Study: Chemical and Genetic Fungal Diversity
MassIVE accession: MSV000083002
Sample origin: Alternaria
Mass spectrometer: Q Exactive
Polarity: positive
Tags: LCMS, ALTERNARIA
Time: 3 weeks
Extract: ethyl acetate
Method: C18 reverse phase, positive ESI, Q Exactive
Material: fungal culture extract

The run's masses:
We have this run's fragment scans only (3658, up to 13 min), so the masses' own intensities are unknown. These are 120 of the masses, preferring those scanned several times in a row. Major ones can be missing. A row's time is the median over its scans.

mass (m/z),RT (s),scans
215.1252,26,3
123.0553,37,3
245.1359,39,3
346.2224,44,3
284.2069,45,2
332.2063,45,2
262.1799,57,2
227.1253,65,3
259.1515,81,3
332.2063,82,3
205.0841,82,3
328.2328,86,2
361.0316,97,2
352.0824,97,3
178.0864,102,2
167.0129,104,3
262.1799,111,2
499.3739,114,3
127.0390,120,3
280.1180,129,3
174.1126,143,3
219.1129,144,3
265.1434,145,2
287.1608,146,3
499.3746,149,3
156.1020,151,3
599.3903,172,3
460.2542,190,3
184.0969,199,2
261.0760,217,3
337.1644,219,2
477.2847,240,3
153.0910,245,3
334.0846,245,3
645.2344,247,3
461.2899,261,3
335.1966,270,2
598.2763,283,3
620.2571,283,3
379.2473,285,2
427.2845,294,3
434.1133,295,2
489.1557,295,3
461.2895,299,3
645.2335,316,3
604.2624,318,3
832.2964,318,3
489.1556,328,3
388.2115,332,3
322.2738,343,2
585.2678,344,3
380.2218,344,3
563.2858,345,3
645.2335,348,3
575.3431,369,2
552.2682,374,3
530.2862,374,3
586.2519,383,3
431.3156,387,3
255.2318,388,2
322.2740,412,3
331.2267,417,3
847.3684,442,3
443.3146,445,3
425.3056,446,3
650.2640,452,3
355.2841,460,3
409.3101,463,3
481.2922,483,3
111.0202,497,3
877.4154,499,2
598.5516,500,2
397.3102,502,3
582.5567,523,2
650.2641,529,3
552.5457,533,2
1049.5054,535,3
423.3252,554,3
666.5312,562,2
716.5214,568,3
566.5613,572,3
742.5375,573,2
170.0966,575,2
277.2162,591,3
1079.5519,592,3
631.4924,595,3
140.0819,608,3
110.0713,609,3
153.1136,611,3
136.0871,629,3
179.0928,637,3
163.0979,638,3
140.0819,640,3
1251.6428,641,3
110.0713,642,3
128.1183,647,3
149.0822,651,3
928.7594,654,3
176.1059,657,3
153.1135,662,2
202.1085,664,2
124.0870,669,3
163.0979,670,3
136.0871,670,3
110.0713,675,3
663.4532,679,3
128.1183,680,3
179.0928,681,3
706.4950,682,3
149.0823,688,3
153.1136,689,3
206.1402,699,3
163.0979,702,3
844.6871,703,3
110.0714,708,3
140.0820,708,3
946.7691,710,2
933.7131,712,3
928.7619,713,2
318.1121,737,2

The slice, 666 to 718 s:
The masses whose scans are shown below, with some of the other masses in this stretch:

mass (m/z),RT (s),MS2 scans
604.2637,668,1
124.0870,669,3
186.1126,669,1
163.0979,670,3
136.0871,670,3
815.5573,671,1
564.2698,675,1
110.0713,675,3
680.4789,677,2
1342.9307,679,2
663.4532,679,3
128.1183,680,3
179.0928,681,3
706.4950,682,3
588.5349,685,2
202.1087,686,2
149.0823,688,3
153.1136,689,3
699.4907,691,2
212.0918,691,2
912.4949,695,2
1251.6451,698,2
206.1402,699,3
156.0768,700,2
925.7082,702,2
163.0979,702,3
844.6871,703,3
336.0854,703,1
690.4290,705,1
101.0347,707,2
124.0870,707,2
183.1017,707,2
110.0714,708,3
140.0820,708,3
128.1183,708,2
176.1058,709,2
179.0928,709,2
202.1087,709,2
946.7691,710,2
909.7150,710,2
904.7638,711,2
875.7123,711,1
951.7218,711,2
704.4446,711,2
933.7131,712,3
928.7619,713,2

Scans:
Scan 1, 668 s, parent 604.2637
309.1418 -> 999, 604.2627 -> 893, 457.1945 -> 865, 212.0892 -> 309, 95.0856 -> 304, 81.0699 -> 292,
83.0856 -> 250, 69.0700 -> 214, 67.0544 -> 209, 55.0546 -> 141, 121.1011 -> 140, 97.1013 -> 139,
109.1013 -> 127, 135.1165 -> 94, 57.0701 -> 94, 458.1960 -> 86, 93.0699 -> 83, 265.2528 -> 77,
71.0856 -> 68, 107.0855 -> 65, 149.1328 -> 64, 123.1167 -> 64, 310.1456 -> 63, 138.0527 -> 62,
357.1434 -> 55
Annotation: Fragments with one fitting formula: 95.0856 C7H11+, 83.0856 C6H11+, 81.0699 C6H9+, 69.0700 C5H9+, 67.0544 C5H7+.

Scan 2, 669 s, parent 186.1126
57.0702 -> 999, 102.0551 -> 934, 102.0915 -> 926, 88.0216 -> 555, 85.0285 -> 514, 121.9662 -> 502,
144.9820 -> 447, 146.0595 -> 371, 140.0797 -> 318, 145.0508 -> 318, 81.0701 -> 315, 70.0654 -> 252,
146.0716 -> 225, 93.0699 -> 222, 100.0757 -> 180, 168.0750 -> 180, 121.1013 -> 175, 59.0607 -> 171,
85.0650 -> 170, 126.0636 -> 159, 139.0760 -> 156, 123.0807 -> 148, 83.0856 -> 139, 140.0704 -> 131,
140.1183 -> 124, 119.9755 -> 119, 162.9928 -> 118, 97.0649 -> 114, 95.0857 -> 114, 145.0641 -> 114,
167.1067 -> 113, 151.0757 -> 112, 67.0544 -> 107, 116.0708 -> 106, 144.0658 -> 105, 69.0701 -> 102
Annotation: Losses from the precursor: H2O + NH3 to 151.0757, C3H6 to 144.0658, C2H6O to 140.0704, C5H7NO3 to 57.0702. Peaks explained: 102.0915 C5H12NO+, 102.0551 C4H8NO2+, 57.0702 C4H9+. Likely formula C9H15NO3 ([M+H]+, ion C9H16NO3+). Estimated probability 0.76.

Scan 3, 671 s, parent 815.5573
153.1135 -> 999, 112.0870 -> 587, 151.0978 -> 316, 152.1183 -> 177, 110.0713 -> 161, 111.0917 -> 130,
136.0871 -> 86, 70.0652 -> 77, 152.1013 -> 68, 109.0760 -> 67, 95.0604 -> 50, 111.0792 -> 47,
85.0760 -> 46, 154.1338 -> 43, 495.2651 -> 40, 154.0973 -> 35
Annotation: Fragments with one fitting formula: 153.1135 C7H13N4+, 152.1183 C8H14N3+, 151.0978 C7H11N4+, 112.0870 C5H10N3+, 110.0713 C5H8N3+.

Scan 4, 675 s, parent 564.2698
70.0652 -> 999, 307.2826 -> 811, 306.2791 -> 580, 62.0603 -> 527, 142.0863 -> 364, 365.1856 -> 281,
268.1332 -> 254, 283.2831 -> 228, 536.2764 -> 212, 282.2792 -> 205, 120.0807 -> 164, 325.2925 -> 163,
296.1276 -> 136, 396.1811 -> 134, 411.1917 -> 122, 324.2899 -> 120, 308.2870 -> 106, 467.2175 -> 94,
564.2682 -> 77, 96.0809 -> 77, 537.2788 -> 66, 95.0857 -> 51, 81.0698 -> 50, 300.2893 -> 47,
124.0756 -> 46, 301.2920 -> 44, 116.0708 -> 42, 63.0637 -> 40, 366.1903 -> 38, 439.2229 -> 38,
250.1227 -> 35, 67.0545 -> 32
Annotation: Losses from the precursor: CO to 536.2764. Fragments with one fitting formula: 142.0863 C7H12NO2+, 120.0807 C8H10N+, 96.0809 C6H10N+, 70.0652 C4H8N+, 62.0603 C2H8NO+.

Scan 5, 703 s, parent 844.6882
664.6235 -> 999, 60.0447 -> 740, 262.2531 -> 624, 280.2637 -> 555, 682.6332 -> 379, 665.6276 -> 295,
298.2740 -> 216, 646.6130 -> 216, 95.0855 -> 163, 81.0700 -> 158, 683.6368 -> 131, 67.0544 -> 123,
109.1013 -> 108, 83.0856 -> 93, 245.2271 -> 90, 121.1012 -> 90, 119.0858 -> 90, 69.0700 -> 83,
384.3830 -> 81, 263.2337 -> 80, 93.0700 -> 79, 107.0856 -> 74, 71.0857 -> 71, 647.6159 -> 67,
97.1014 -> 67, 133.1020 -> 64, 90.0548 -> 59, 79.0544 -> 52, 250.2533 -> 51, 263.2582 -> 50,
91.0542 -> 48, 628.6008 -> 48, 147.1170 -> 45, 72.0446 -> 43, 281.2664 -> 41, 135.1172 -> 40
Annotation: Losses from the precursor: C6H12O6 to 664.6235. Tentatively the lipid HexCer 42:1;O4 (C48H93NO10, [M+H]+). Estimated probability 0.63.

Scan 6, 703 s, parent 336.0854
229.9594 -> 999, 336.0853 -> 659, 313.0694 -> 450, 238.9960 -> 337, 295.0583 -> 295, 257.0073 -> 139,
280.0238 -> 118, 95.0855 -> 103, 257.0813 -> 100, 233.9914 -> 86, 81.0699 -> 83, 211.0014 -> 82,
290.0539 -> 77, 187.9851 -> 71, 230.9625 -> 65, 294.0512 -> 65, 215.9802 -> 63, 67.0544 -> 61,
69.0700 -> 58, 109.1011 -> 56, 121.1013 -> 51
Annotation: Losses from the precursor: C4H8 to 280.0238. Fragments with one fitting formula: 109.1011 C8H13+, 95.0855 C7H11+, 81.0699 C6H9+, 69.0700 C5H9+, 67.0544 C5H7+.

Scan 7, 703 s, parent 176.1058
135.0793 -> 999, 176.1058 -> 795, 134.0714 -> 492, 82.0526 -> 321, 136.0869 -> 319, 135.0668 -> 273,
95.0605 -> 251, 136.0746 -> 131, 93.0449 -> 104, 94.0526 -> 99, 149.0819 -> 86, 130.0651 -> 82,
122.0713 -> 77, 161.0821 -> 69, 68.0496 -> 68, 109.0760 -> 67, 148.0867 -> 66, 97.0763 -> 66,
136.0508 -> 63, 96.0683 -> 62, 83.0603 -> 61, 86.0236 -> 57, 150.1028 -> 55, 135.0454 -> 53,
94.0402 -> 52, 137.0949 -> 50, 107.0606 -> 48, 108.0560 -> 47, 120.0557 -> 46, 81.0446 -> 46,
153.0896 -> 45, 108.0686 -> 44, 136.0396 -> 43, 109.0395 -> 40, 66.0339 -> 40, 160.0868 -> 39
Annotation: Fragments with one fitting formula: 149.0819 C7H9N4+, 136.0869 C7H10N3+, 135.0668 C6H7N4+, 134.0714 C7H8N3+, 130.0651 C9H8N+.

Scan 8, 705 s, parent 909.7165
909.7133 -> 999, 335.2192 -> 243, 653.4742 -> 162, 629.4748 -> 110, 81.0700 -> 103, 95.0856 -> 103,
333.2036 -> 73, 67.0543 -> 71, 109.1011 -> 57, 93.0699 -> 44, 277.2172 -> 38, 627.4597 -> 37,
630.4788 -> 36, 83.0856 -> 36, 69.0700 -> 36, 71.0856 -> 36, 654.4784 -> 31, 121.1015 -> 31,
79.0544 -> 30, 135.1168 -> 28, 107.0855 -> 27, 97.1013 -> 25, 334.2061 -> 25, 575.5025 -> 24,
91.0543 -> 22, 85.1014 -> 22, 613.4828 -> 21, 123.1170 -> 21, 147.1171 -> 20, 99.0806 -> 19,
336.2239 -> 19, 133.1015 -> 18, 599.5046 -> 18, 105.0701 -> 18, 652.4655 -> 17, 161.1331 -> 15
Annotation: Assigned ions: 653.4742 C39H66NaO6+, 629.4748 C37H66NaO6+, 335.2192 C18H32NaO4+, 81.0700 C6H9+. Best ion formula, uncertain: C55H98NaO8+.

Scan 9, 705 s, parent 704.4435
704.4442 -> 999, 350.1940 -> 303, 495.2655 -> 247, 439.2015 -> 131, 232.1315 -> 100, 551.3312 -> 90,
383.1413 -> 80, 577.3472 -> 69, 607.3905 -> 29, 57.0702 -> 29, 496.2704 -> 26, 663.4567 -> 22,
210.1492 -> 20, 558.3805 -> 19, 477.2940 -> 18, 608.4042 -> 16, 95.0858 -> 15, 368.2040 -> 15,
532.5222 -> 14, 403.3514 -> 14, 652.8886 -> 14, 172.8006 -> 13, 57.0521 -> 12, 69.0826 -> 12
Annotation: Likely formula C36H63N3O9 ([M+Na]+, ion C36H63N3NaO9+). Estimated probability 0.94. Likely class: Peptidomimetics.
Structure candidates for C36H63N3O9 [M+Na]+, most likely first: Enniatin A, CCC(C)C1C(=O)OC(C(C)C)C(=O)N(C)C(C(C)CC)C(=O)OC(C(C)C)C(=O)N(C)C(C(C)CC)C(=O)OC(C(C)C)C(=O)N1C: 22%; Enniatin A2, CCC(C)C1C(=O)OC(C(C)C)C(=O)N(C)C(C(C)CC)C(=O)OC(C(C)C)C(=O)N(C)C(CC(C)C)C(=O)OC(C(C)C)C(=O)N1C: 7%; Enniatin C, CC(C)CC1C(=O)OC(C(C)C)C(=O)N(C)C(CC(C)C)C(=O)OC(C(C)C)C(=O)N(C)C(CC(C)C)C(=O)OC(C(C)C)C(=O)N1C: 5%; CCCCC1C(=O)OC(C(C)C)C(=O)N(C)C(C(C)CC)C(=O)OC(C(C)C)C(=O)N(C)C(C(C)CC)C(=O)OC(C(C)C)C(=O)N1C (in silico): 3%; none of these: 63%

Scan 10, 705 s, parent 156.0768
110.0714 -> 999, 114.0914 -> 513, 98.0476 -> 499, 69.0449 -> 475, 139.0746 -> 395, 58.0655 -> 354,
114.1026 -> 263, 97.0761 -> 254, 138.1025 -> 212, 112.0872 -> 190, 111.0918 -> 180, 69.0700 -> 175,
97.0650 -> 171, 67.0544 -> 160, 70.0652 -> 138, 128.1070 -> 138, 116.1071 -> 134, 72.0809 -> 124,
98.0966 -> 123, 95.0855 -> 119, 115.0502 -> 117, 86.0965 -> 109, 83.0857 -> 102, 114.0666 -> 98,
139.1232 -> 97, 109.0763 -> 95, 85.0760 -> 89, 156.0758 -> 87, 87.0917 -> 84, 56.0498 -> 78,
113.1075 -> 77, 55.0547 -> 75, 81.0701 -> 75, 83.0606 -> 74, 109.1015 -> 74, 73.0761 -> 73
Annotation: Losses from the precursor: CO2 to 112.0872, CH2O2 to 110.0714. Assigned ions: 110.0714 C5H8N3+, 69.0449 C3H5N2+. [M+H]+ of C6H9N3O2; best candidate, uncertain: histidine, NC(Cc1c[nH]cn1)C(=O)O. Estimated probability 0.58.
Structure candidates for C6H9N3O2 [M+H]+, most likely first: histidine, NC(Cc1c[nH]cn1)C(=O)O: 58%; none of these: 42%

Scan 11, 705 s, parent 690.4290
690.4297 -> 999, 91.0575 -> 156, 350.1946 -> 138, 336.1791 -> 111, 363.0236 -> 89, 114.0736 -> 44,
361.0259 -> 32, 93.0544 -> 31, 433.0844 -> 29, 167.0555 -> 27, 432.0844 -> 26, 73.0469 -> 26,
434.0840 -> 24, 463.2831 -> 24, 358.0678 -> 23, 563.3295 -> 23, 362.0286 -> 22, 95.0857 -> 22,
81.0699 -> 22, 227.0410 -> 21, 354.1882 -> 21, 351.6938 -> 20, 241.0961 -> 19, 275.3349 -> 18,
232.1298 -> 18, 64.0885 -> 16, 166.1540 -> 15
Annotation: Fragments: 563.3295 C28H48N2NaO8+, 350.1946 C17H29NNaO5+, 336.1791 C16H27NNaO5+, 167.0555 C5H11O6+, 95.0857 C7H11+, 93.0544 C3H9O3+. Best ion formula, uncertain: C35H61N3NaO9+.

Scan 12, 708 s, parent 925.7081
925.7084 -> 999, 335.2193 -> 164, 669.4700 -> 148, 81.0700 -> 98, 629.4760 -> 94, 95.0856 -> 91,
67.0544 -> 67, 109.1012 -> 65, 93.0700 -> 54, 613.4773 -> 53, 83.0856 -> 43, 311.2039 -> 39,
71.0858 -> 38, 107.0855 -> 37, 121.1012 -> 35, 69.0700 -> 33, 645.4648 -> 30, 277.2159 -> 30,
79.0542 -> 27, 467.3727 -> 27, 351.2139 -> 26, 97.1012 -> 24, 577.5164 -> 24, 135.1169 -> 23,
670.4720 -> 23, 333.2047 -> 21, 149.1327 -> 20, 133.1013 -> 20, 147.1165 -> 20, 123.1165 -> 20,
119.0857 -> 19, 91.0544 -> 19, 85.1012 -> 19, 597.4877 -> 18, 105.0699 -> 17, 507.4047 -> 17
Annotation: Best ion formula, uncertain: C55H98NaO9+. Estimated probability 0.57.

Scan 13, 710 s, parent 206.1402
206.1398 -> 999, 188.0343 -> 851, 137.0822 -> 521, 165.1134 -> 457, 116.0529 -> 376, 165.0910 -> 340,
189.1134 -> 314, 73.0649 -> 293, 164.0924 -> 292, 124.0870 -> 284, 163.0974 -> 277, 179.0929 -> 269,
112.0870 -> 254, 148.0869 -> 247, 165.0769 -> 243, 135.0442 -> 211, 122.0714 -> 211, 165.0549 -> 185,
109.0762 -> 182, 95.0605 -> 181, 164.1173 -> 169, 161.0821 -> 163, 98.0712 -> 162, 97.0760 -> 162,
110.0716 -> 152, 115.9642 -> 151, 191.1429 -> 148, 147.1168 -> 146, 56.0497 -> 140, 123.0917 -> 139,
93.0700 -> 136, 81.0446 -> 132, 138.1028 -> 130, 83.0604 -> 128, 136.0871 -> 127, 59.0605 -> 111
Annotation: Losses from the precursor: NH3 to 189.1134, C3H6 to 164.0924, C2H7N to 161.0821. Best ion formula, uncertain: C10H16N5+. Another ion of the same compound would help confirm this. Estimated probability 0.68.

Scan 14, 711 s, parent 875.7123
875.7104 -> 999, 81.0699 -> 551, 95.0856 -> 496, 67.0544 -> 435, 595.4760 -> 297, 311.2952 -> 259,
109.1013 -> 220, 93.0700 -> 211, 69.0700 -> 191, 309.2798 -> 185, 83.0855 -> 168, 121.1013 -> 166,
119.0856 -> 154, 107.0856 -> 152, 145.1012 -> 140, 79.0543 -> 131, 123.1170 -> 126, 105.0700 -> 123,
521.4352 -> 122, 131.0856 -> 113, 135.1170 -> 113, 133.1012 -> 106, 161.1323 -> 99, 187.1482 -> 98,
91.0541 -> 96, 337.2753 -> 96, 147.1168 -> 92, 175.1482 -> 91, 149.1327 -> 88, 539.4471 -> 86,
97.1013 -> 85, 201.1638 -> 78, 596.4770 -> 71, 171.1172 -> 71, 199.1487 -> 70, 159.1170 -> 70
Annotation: Fragments with one fitting formula: 109.1013 C8H13+, 95.0856 C7H11+, 93.0700 C7H9+, 81.0699 C6H9+, 67.0544 C5H7+.

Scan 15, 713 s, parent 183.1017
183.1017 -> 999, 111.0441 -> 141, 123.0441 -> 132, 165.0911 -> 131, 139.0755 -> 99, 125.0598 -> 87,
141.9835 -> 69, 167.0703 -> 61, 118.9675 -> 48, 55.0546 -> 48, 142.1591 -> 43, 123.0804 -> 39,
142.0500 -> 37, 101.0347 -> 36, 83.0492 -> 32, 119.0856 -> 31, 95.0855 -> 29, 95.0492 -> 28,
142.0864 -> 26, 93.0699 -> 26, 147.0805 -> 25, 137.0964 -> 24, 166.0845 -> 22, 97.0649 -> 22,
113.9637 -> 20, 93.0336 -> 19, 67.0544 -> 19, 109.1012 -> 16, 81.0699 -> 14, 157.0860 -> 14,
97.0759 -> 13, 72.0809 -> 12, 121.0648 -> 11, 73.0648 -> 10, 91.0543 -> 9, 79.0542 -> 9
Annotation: Losses from the precursor: H2O to 165.0911, 2 H2O to 147.0805, C2H4O2 to 123.0804, CH2O2 + H2O to 119.0856. Assigned product ions: 165.0911 C10H13O2+, 123.0441 C7H7O2+, 111.0441 C6H7O2+. Likely formula C10H14O3 ([M+H]+, ion C10H15O3+). Estimated probability 0.83.

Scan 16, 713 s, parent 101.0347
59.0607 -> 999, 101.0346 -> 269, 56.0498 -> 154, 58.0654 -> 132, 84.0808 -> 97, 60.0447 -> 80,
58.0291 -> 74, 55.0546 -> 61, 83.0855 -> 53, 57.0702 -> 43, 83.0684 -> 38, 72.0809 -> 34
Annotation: Likely formula C3H4N2O2 ([M+H]+, ion C3H5N2O2+). Much of the strong signal is not assigned to this ion.

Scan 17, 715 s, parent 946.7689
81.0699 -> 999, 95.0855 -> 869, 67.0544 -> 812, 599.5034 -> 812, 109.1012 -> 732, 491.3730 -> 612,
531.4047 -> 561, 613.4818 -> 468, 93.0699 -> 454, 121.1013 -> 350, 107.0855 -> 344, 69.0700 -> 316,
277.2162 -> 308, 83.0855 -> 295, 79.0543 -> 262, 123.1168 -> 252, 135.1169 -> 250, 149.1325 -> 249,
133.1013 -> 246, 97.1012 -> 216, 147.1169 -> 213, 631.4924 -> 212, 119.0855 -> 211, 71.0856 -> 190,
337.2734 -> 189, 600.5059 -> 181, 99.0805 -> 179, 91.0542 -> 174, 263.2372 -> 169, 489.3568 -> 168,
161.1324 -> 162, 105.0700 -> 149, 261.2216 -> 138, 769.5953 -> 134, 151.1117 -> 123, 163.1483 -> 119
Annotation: Assigned product ions: 95.0855 C7H11+, 81.0699 C6H9+, 67.0544 C5H7+. Best ion formula, uncertain: C57H104NO9+.

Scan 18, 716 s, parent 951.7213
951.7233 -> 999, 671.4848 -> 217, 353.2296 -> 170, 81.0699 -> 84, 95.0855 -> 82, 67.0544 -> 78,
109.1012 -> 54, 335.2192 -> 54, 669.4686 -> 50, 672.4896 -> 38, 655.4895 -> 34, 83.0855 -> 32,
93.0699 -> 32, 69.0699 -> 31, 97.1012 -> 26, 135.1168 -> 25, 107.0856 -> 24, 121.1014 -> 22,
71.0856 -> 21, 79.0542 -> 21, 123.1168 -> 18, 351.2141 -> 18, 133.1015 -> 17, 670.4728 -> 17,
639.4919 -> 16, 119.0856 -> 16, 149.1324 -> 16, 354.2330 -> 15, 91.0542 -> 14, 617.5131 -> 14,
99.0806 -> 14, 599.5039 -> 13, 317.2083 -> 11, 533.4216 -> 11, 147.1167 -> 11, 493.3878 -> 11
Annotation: Best ion formula, uncertain: C57H100NaO9+.

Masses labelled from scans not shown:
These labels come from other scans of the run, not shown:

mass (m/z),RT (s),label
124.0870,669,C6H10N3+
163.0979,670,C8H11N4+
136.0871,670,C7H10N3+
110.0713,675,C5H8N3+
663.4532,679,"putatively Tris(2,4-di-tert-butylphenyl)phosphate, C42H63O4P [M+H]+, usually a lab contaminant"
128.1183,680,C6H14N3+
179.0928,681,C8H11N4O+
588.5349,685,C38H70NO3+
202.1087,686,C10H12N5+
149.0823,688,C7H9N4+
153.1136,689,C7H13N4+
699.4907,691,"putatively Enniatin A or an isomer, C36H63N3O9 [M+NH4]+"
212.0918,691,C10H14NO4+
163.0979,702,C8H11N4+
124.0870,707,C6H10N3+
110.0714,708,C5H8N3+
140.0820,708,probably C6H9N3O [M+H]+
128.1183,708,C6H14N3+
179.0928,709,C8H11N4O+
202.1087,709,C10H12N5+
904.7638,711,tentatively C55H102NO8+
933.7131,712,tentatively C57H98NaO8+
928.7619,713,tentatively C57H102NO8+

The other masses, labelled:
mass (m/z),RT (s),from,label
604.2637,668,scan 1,unknown
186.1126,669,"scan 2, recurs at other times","probably C9H15NO3 [M+H]+ (perhaps background, or a peak's tail)"
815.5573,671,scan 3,unknown
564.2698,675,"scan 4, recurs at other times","unknown (perhaps background, or a peak's tail)"
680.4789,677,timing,"probably [M+NH4]+ of the molecule that gives 663.4532 (putatively Tris(2,4-di-tert-butylphenyl)phosphate), usually a lab contaminant"
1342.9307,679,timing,"probably [2M+NH4]+ of the molecule that gives 663.4532 (putatively Tris(2,4-di-tert-butylphenyl)phosphate), usually a lab contaminant"
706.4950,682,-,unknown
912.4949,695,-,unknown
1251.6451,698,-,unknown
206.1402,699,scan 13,tentatively C10H16N5+
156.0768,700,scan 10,"tentatively histidine, C6H9N3O2 [M+H]+"
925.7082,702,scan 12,tentatively C55H98NaO9+
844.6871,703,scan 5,"tentatively HexCer 42:1;O4, C48H93NO10 [M+H]+"
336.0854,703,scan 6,unknown
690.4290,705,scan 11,tentatively C35H61N3NaO9+
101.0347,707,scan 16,probably C3H4N2O2 [M+H]+ (the spectrum may be mixed)
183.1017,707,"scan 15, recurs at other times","probably C10H14O3 [M+H]+ (perhaps background, or a peak's tail)"
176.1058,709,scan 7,unknown
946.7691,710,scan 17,tentatively C57H104NO9+
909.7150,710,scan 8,tentatively C55H98NaO8+
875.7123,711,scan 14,unknown
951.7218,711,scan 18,tentatively C57H100NaO9+
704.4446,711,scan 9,probably C36H63N3O9 [M+Na]+

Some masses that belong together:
- At 679 s, 3 masses probably come from one molecule, putatively Tris(2,4-di-tert-butylphenyl)phosphate (C42H63O4P), usually a lab contaminant: 663.4532 [M+H]+, 680.4789 [M+NH4]+ and 1342.9307 [2M+NH4]+.